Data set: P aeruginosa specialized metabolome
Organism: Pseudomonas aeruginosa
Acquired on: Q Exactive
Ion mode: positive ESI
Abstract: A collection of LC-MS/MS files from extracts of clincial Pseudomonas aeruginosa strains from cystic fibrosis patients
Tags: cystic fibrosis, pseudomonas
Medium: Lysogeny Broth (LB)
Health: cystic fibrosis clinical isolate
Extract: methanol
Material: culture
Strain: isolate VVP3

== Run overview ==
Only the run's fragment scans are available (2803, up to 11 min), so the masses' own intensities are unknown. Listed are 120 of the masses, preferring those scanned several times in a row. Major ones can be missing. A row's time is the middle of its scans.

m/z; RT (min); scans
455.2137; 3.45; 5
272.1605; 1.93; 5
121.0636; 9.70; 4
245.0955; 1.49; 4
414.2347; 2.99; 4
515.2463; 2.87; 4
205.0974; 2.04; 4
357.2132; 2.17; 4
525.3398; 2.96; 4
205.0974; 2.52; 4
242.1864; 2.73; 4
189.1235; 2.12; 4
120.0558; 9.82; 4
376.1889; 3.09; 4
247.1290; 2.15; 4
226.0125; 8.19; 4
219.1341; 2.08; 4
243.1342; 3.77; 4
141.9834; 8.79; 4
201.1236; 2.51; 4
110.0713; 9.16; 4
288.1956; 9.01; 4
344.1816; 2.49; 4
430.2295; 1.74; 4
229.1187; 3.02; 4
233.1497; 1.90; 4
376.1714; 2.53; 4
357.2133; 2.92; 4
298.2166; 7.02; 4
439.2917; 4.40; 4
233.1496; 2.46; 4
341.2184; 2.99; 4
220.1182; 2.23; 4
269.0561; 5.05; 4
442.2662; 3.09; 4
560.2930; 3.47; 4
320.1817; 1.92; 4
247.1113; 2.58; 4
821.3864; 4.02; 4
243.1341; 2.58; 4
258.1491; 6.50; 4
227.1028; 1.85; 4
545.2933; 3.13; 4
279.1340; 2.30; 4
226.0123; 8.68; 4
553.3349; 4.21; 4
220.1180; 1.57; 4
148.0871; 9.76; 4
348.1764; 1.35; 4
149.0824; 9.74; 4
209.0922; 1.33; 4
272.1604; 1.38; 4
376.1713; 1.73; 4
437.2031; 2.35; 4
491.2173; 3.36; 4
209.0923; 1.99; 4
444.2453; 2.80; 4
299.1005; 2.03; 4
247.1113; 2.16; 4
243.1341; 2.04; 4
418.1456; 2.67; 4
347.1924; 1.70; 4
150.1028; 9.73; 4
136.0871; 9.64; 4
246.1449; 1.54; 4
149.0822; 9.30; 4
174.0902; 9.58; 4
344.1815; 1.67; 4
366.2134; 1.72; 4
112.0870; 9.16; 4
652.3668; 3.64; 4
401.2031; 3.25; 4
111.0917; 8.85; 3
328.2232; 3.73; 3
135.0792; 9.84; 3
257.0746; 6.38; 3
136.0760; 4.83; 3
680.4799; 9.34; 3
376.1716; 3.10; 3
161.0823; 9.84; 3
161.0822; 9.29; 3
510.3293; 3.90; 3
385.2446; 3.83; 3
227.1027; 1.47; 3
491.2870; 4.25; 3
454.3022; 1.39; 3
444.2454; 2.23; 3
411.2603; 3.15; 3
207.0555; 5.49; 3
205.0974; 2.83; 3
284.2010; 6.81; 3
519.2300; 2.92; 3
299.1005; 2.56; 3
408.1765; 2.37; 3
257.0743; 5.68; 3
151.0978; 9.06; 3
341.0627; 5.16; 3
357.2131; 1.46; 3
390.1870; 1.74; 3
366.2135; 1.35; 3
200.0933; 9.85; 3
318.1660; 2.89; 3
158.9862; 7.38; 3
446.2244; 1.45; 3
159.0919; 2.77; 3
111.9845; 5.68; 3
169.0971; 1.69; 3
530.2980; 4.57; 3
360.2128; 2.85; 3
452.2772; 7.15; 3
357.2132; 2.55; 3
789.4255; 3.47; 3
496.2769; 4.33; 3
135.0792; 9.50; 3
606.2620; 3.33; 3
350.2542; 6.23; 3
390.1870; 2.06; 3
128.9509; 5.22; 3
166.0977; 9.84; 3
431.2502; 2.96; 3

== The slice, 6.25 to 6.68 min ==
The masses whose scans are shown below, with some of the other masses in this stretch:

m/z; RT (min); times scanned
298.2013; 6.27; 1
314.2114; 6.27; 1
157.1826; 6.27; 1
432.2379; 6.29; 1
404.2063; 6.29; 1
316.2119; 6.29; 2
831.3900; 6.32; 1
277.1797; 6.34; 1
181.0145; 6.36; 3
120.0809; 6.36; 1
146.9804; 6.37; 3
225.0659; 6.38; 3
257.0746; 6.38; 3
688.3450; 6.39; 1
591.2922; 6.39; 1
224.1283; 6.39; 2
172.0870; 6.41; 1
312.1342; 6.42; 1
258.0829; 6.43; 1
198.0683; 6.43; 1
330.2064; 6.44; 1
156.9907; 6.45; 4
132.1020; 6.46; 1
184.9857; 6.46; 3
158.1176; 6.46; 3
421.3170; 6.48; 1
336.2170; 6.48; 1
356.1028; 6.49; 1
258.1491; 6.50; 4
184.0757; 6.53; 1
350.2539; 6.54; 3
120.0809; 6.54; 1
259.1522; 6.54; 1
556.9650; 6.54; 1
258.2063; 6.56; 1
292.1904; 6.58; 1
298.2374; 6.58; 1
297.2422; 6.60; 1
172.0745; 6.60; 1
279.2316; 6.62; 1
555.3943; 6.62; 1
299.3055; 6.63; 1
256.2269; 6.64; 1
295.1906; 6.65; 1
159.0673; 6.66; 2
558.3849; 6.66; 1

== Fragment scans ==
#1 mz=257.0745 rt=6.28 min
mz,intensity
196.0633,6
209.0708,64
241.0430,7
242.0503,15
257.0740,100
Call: Ion C14H13N2OS+, likely [M+H]+ of C14H12N2OS; structure open.
Fragment ions: 257.0740 C14H13N2OS+ precursor; 242.0503 C13H10N2OS+•; 241.0430 C13H9N2OS+; 209.0708 C13H9N2O+

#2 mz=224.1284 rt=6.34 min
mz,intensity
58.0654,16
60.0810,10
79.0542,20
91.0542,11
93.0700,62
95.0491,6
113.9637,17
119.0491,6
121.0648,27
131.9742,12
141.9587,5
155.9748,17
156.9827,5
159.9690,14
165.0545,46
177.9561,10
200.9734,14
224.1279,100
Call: The ion is C12H18NO3+.
Fragment ions: 224.1279 C12H18NO3+ precursor; 165.0545 C9H9O3+; 121.0648 C8H9O+; 119.0491 C8H7O+; 95.0491 C6H7O+; 93.0700 C7H9+; 91.0542 C7H7+; 79.0542 C6H7+; 60.0810 C3H10N+; 58.0654 C3H8N+

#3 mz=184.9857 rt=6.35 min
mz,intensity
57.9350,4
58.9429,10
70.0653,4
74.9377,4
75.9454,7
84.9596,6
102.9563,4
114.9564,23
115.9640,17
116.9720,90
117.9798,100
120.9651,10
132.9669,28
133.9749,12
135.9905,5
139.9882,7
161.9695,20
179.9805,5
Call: Reads as inorganic or metal-containing ion.

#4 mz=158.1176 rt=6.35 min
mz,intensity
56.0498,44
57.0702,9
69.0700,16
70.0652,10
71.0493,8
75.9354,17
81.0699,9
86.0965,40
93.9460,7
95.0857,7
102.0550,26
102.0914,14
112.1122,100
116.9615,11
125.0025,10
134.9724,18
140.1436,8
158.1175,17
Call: Ion C8H16NO2+, likely [M+H]+ of C8H15NO2; structure open.
Fragment ions: 158.1175 C8H16NO2+ precursor; 112.1122 C7H14N+; 102.0914 C5H12NO+; 102.0550 C4H8NO2+; 95.0857 C7H11+; 86.0965 C5H12N+; 81.0699 C6H9+; 71.0493 C4H7O+; 70.0652 C4H8N+; 69.0700 C5H9+; 57.0702 C4H9+; 56.0498 C3H6N+
Possible structures for C8H15NO2 [M+H]+ (probability): 12% 2-(ethenylamino)-4-methylpentanoic acid, C=CNC(CC(C)C)C(=O)O; 4% 2-methyl-4-(2-methylpropyl)-1,3-oxazolidin-5-one, CC(C)CC1NC(C)OC1=O; 84% none of these

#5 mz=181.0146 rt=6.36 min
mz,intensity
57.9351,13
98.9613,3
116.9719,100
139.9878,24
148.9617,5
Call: Reads as inorganic or metal-containing ion.

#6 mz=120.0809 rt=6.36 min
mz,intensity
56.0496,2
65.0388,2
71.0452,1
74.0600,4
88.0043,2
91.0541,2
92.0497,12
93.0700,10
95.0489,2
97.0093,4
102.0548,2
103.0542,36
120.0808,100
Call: The ion is C8H10N+. Likely class: Organonitrogen compounds.
Fragment ions: 120.0808 C8H10N+ precursor; 103.0542 C8H7+; 93.0700 C7H9+; 92.0497 C6H6N+; 91.0541 C7H7+; 65.0388 C5H5+; 56.0496 C3H6N+

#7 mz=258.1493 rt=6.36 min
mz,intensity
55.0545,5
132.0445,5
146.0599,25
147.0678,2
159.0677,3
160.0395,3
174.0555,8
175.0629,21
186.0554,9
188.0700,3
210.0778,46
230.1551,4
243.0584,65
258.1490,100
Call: The ion is C16H20NO2+. This scan alone may not settle the call.

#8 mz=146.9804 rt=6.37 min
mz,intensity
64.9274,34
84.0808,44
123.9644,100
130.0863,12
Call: Reads as inorganic or metal-containing ion.

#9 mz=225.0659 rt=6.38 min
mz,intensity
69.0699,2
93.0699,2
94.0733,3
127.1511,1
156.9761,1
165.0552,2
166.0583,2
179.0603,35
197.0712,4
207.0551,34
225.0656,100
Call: Likely phenazine-1-carboxylic acid, O=C(O)c1cccc2nc3ccccc3nc12 (C13H8N2O2, [M+H]+).
Fragment ions: 225.0656 C13H9N2O2+ precursor; 207.0551 C13H7N2O+; 197.0712 C12H9N2O+; 179.0603 C12H7N2+
Possible structures for C13H8N2O2 [M+H]+ (probability): 88% phenazine-1-carboxylic acid, O=C(O)c1cccc2nc3ccccc3nc12; 12% none of these

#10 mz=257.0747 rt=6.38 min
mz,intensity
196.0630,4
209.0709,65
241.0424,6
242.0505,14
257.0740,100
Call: Ion C14H13N2OS+, likely [M+H]+ of C14H12N2OS; structure open.
Fragment ions: 257.0740 C14H13N2OS+ precursor; 242.0505 C13H10N2OS+•; 241.0424 C13H9N2OS+; 209.0709 C13H9N2O+

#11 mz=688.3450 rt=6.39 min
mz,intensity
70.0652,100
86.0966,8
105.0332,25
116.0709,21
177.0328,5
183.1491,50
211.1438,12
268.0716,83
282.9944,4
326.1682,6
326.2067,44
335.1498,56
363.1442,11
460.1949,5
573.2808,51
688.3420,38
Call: Best ion formula, uncertain: C36H46N7O7+.
Fragment ions: 688.3420 C36H46N7O7+ precursor; 573.2808 C31H37N6O5+; 326.2067 C16H28N3O4+; 268.0716 C14H10N3O3+; 211.1438 C11H19N2O2+; 183.1491 C10H19N2O+; 116.0709 C5H10NO2+; 105.0332 C7H5O+; 86.0966 C5H12N+; 70.0652 C4H8N+

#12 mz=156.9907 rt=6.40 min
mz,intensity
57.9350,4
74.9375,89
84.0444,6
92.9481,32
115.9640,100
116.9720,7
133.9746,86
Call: Reads as inorganic or metal-containing ion.

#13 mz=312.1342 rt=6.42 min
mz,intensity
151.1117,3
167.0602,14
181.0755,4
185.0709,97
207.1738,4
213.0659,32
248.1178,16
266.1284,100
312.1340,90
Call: Ion C17H18N3O3+, likely [M+H]+ of C17H17N3O3; structure open.
Fragment ions: 312.1340 C17H18N3O3+ precursor; 266.1284 C16H16N3O+; 248.1178 C16H14N3+; 213.0659 C12H9N2O2+; 185.0709 C11H9N2O+; 181.0755 C12H9N2+; 167.0602 C11H7N2+
Possible structures for C17H17N3O3 [M+H]+ (probability): 31% CC(C)C(NC(=O)c1cc2c(cn1)[nH]c1ccccc12)C(=O)O; 9% CC(C)C(NC(=O)c1nccc2c1[nH]c1ccccc12)C(=O)O (in silico); 60% none of these

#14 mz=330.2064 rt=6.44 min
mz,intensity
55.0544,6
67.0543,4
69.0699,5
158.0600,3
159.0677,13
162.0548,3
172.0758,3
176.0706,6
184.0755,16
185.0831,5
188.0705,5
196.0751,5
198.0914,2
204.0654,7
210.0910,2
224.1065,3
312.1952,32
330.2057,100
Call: Formula only (level 4): C20H27NO3, [M+H]+.
Fragment ions: 330.2057 C20H28NO3+ precursor; 312.1952 C20H26NO2+; 204.0654 C11H10NO3+; 198.0914 C13H12NO+; 188.0705 C11H10NO2+; 185.0831 C12H11NO+•; 184.0755 C12H10NO+; 176.0706 C10H10NO2+; 172.0758 C11H10NO+; 162.0548 C9H8NO2+; 159.0677 C10H9NO+•; 158.0600 C10H8NO+; 69.0699 C5H9+; 67.0543 C5H7+; 55.0544 C4H7+

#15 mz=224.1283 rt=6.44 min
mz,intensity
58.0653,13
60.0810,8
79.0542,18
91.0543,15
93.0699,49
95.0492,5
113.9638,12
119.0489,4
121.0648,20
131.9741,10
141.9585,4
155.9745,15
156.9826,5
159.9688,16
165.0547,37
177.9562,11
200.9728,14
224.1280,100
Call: The ion is C12H18NO3+.
Fragment ions: 224.1280 C12H18NO3+ precursor; 165.0547 C9H9O3+; 121.0648 C8H9O+; 119.0489 C8H7O+; 95.0492 C6H7O+; 93.0699 C7H9+; 91.0543 C7H7+; 79.0542 C6H7+; 60.0810 C3H10N+; 58.0653 C3H8N+

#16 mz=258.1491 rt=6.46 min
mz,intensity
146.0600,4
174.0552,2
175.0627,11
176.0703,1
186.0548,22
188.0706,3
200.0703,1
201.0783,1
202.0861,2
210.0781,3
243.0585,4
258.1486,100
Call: Ion C16H20NO2+, likely [M+H]+ of C16H19NO2; structure open. Likely class: Quinolines and derivatives.
Fragment ions: 258.1486 C16H20NO2+ precursor; 202.0861 C12H12NO2+; 200.0703 C12H10NO2+; 188.0706 C11H10NO2+; 186.0548 C11H8NO2+; 175.0627 C10H9NO2+•; 174.0552 C10H8NO2+; 146.0600 C9H8NO+
Possible structures for C16H19NO2 [M+H]+ (probability): 11% CCCCCC=Cc1[nH]c2ccccc2c(=O)c1O (in silico); 10% 3-[(E)-hept-2-enyl]-1-hydroxyquinolin-4-one, CCCCC=CCc1cn(O)c2ccccc2c1=O; 79% none of these

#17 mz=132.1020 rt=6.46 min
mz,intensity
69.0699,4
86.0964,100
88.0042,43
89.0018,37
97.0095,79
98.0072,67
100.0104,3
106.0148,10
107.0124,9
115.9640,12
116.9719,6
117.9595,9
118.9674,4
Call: Tentatively Leucine, CC(C)CC(N)C(=O)O or a related isomer (C6H13NO2, [M+H]+). Much of the strong signal is not assigned to this ion.

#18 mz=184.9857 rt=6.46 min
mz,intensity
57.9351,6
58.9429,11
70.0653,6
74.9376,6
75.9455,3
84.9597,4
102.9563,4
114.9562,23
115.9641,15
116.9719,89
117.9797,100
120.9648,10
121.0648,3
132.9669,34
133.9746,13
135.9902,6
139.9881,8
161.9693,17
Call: Reads as inorganic or metal-containing ion.

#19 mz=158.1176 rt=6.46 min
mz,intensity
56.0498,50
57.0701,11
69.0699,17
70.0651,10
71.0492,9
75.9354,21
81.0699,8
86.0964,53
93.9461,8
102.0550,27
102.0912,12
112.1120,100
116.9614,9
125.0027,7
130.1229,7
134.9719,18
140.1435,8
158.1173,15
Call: Ion C8H16NO2+, likely [M+H]+ of C8H15NO2; structure open.
Fragment ions: 158.1173 C8H16NO2+ precursor; 130.1229 C7H16NO+; 112.1120 C7H14N+; 102.0912 C5H12NO+; 102.0550 C4H8NO2+; 86.0964 C5H12N+; 81.0699 C6H9+; 71.0492 C4H7O+; 70.0651 C4H8N+; 69.0699 C5H9+; 57.0701 C4H9+; 56.0498 C3H6N+

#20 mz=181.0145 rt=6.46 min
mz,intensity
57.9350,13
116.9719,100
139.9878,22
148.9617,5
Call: Reads as inorganic or metal-containing ion.

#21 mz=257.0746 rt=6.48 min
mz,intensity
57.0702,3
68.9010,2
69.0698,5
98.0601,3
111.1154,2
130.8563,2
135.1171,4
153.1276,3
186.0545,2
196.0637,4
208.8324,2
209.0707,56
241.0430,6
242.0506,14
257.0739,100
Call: Ion C14H13N2OS+, likely [M+H]+ of C14H12N2OS; structure open.
Fragment ions: 257.0739 C14H13N2OS+ precursor; 242.0506 C13H10N2OS+•; 241.0430 C13H9N2OS+; 209.0707 C13H9N2O+; 98.0601 C5H8NO+

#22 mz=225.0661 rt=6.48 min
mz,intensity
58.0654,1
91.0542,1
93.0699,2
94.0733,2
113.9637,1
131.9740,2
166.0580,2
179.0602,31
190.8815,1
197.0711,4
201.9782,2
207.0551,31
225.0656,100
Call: Likely phenazine-1-carboxylic acid, O=C(O)c1cccc2nc3ccccc3nc12 (C13H8N2O2, [M+H]+). Likely class: Diazanaphthalenes.
Fragment ions: 225.0656 C13H9N2O2+ precursor; 207.0551 C13H7N2O+; 197.0711 C12H9N2O+; 179.0602 C12H7N2+
Possible structures for C13H8N2O2 [M+H]+ (probability): 88% phenazine-1-carboxylic acid, O=C(O)c1cccc2nc3ccccc3nc12; 12% none of these

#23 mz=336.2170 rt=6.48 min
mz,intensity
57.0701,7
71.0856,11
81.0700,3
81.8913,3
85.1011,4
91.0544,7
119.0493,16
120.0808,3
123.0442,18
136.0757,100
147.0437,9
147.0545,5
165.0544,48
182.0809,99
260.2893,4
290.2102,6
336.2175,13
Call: Putatively C10:0 N-Acyl Tyrosine (C19H29NO4, [M+H]+): CCCCCCCCCC(=O)NC(Cc1ccc(O)cc1)C(=O)O. Belongs to Organic acids and derivatives > Carboxylic acids and derivatives.
Fragment ions: 336.2175 C19H30NO4+ precursor; 182.0809 C9H12NO3+; 165.0544 C9H9O3+; 147.0437 C9H7O2+; 136.0757 C8H10NO+ tyrosine immonium; 123.0442 C7H7O2+; 120.0808 C8H10N+ phenylalanine immonium; 119.0493 C8H7O+; 91.0544 C7H7+ benzyl/tropylium; 85.1011 C6H13+; 81.0700 C6H9+; 71.0856 C5H11+; 57.0701 C4H9+

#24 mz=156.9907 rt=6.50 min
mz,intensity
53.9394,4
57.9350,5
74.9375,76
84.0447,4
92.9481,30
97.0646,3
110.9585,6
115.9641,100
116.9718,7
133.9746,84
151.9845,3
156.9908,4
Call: Reads as inorganic or metal-containing ion.

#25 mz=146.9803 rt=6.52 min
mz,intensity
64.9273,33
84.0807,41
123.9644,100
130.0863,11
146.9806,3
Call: Reads as inorganic or metal-containing ion.

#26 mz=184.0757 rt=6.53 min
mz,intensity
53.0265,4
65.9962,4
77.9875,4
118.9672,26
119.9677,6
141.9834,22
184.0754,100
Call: Best ion formula, uncertain: C12H10NO+. Possibly formed in the source.

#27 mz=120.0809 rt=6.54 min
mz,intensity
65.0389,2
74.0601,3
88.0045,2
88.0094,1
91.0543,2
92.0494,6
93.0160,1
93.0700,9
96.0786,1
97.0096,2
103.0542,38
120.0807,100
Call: The ion is C8H10N+. Likely class: Organonitrogen compounds.
Fragment ions: 120.0807 C8H10N+ precursor; 103.0542 C8H7+; 93.0700 C7H9+; 92.0494 C6H6N+; 91.0543 C7H7+; 65.0389 C5H5+

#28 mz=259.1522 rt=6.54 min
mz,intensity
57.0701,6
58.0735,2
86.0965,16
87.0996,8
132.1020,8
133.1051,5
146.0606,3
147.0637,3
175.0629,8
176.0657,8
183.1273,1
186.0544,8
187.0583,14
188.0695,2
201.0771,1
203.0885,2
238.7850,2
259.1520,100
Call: Ion C16H20NO2+, likely [M+H]+ of C16H19NO2; structure open. Likely class: Quinolines and derivatives. What was isolated is the M+1 isotope of that ion.

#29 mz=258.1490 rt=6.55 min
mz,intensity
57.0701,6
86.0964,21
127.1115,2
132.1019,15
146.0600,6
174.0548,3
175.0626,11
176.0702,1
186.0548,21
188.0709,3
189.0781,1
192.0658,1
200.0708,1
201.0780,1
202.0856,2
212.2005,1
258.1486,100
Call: Ion C16H20NO2+, likely [M+H]+ of C16H19NO2; structure open. Likely class: Quinolines and derivatives.
Fragment ions: 258.1486 C16H20NO2+ precursor; 202.0856 C12H12NO2+; 200.0708 C12H10NO2+; 188.0709 C11H10NO2+; 186.0548 C11H8NO2+; 175.0626 C10H9NO2+•; 174.0548 C10H8NO2+; 146.0600 C9H8NO+; 132.1019 C6H14NO2+; 127.1115 C8H15O+; 86.0964 C5H12N+; 57.0701 C4H9+

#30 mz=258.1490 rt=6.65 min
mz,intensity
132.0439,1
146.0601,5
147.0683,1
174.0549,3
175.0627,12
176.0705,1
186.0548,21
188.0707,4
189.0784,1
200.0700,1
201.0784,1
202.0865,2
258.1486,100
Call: Ion C16H20NO2+, likely [M+H]+ of C16H19NO2; structure open. Likely class: Quinolines and derivatives.
Fragment ions: 258.1486 C16H20NO2+ precursor; 202.0865 C12H12NO2+; 200.0700 C12H10NO2+; 188.0707 C11H10NO2+; 186.0548 C11H8NO2+; 175.0627 C10H9NO2+•; 174.0549 C10H8NO2+; 146.0601 C9H8NO+
Possible structures for C16H19NO2 [M+H]+ (probability): 11% CCCCCC=Cc1[nH]c2ccccc2c(=O)c1O (in silico); 10% 3-[(E)-hept-2-enyl]-1-hydroxyquinolin-4-one, CCCCC=CCc1cn(O)c2ccccc2c1=O; 79% none of these

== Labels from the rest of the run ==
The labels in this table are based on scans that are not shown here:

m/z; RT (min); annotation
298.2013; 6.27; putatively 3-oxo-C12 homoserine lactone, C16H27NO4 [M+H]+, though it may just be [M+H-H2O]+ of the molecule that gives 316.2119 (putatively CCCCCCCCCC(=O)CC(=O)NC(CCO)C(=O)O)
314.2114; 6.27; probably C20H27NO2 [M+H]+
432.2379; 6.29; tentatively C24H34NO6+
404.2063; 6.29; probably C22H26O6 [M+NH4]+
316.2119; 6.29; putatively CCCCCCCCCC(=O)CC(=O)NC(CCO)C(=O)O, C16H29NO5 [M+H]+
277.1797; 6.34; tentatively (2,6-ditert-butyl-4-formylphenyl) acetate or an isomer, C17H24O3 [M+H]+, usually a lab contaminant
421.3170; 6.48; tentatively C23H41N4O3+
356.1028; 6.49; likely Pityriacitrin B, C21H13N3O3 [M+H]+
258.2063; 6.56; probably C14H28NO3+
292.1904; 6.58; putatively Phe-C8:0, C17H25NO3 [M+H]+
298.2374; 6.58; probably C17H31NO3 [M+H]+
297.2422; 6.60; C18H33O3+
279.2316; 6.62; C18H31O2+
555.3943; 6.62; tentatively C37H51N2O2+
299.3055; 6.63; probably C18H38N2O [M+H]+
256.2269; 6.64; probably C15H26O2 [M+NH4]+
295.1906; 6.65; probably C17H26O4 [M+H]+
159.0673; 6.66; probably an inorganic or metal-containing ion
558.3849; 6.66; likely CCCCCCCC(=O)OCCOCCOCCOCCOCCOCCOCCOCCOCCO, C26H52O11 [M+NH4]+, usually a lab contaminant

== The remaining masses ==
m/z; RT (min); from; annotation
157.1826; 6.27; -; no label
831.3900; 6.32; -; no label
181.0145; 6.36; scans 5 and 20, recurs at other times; probably an inorganic or metal-containing ion (perhaps background, or a peak's tail)
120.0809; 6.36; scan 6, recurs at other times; C8H10N+ (perhaps background, or a peak's tail)
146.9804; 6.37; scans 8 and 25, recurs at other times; probably an inorganic or metal-containing ion (perhaps background, or a peak's tail)
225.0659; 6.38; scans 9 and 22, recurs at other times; likely phenazine-1-carboxylic acid, C13H8N2O2 [M+H]+ (perhaps background, or a peak's tail)
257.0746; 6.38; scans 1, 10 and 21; probably C14H12N2OS [M+H]+
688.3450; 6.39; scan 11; tentatively C36H46N7O7+
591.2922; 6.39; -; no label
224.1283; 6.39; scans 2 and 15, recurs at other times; C12H18NO3+ (perhaps background, or a peak's tail)
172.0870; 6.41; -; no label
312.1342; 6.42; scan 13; probably C17H17N3O3 [M+H]+
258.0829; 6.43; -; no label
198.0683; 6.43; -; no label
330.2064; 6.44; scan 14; probably C20H27NO3 [M+H]+
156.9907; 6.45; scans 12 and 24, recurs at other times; probably an inorganic or metal-containing ion (perhaps background, or a peak's tail)
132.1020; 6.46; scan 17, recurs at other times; tentatively Leucine or an isomer, C6H13NO2 [M+H]+ (the spectrum may be mixed) (perhaps background, or a peak's tail)
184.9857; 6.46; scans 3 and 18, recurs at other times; probably an inorganic or metal-containing ion (perhaps background, or a peak's tail)
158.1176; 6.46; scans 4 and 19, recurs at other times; probably C8H15NO2 [M+H]+ (perhaps background, or a peak's tail)
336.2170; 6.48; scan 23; putatively C10:0 N-Acyl Tyrosine, C19H29NO4 [M+H]+
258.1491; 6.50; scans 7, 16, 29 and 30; probably C16H19NO2 [M+H]+
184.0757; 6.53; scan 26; tentatively C12H10NO+
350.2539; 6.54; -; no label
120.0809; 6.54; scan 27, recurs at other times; C8H10N+ (perhaps background, or a peak's tail)
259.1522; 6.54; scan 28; perhaps an isotope peak of C16H20NO2+
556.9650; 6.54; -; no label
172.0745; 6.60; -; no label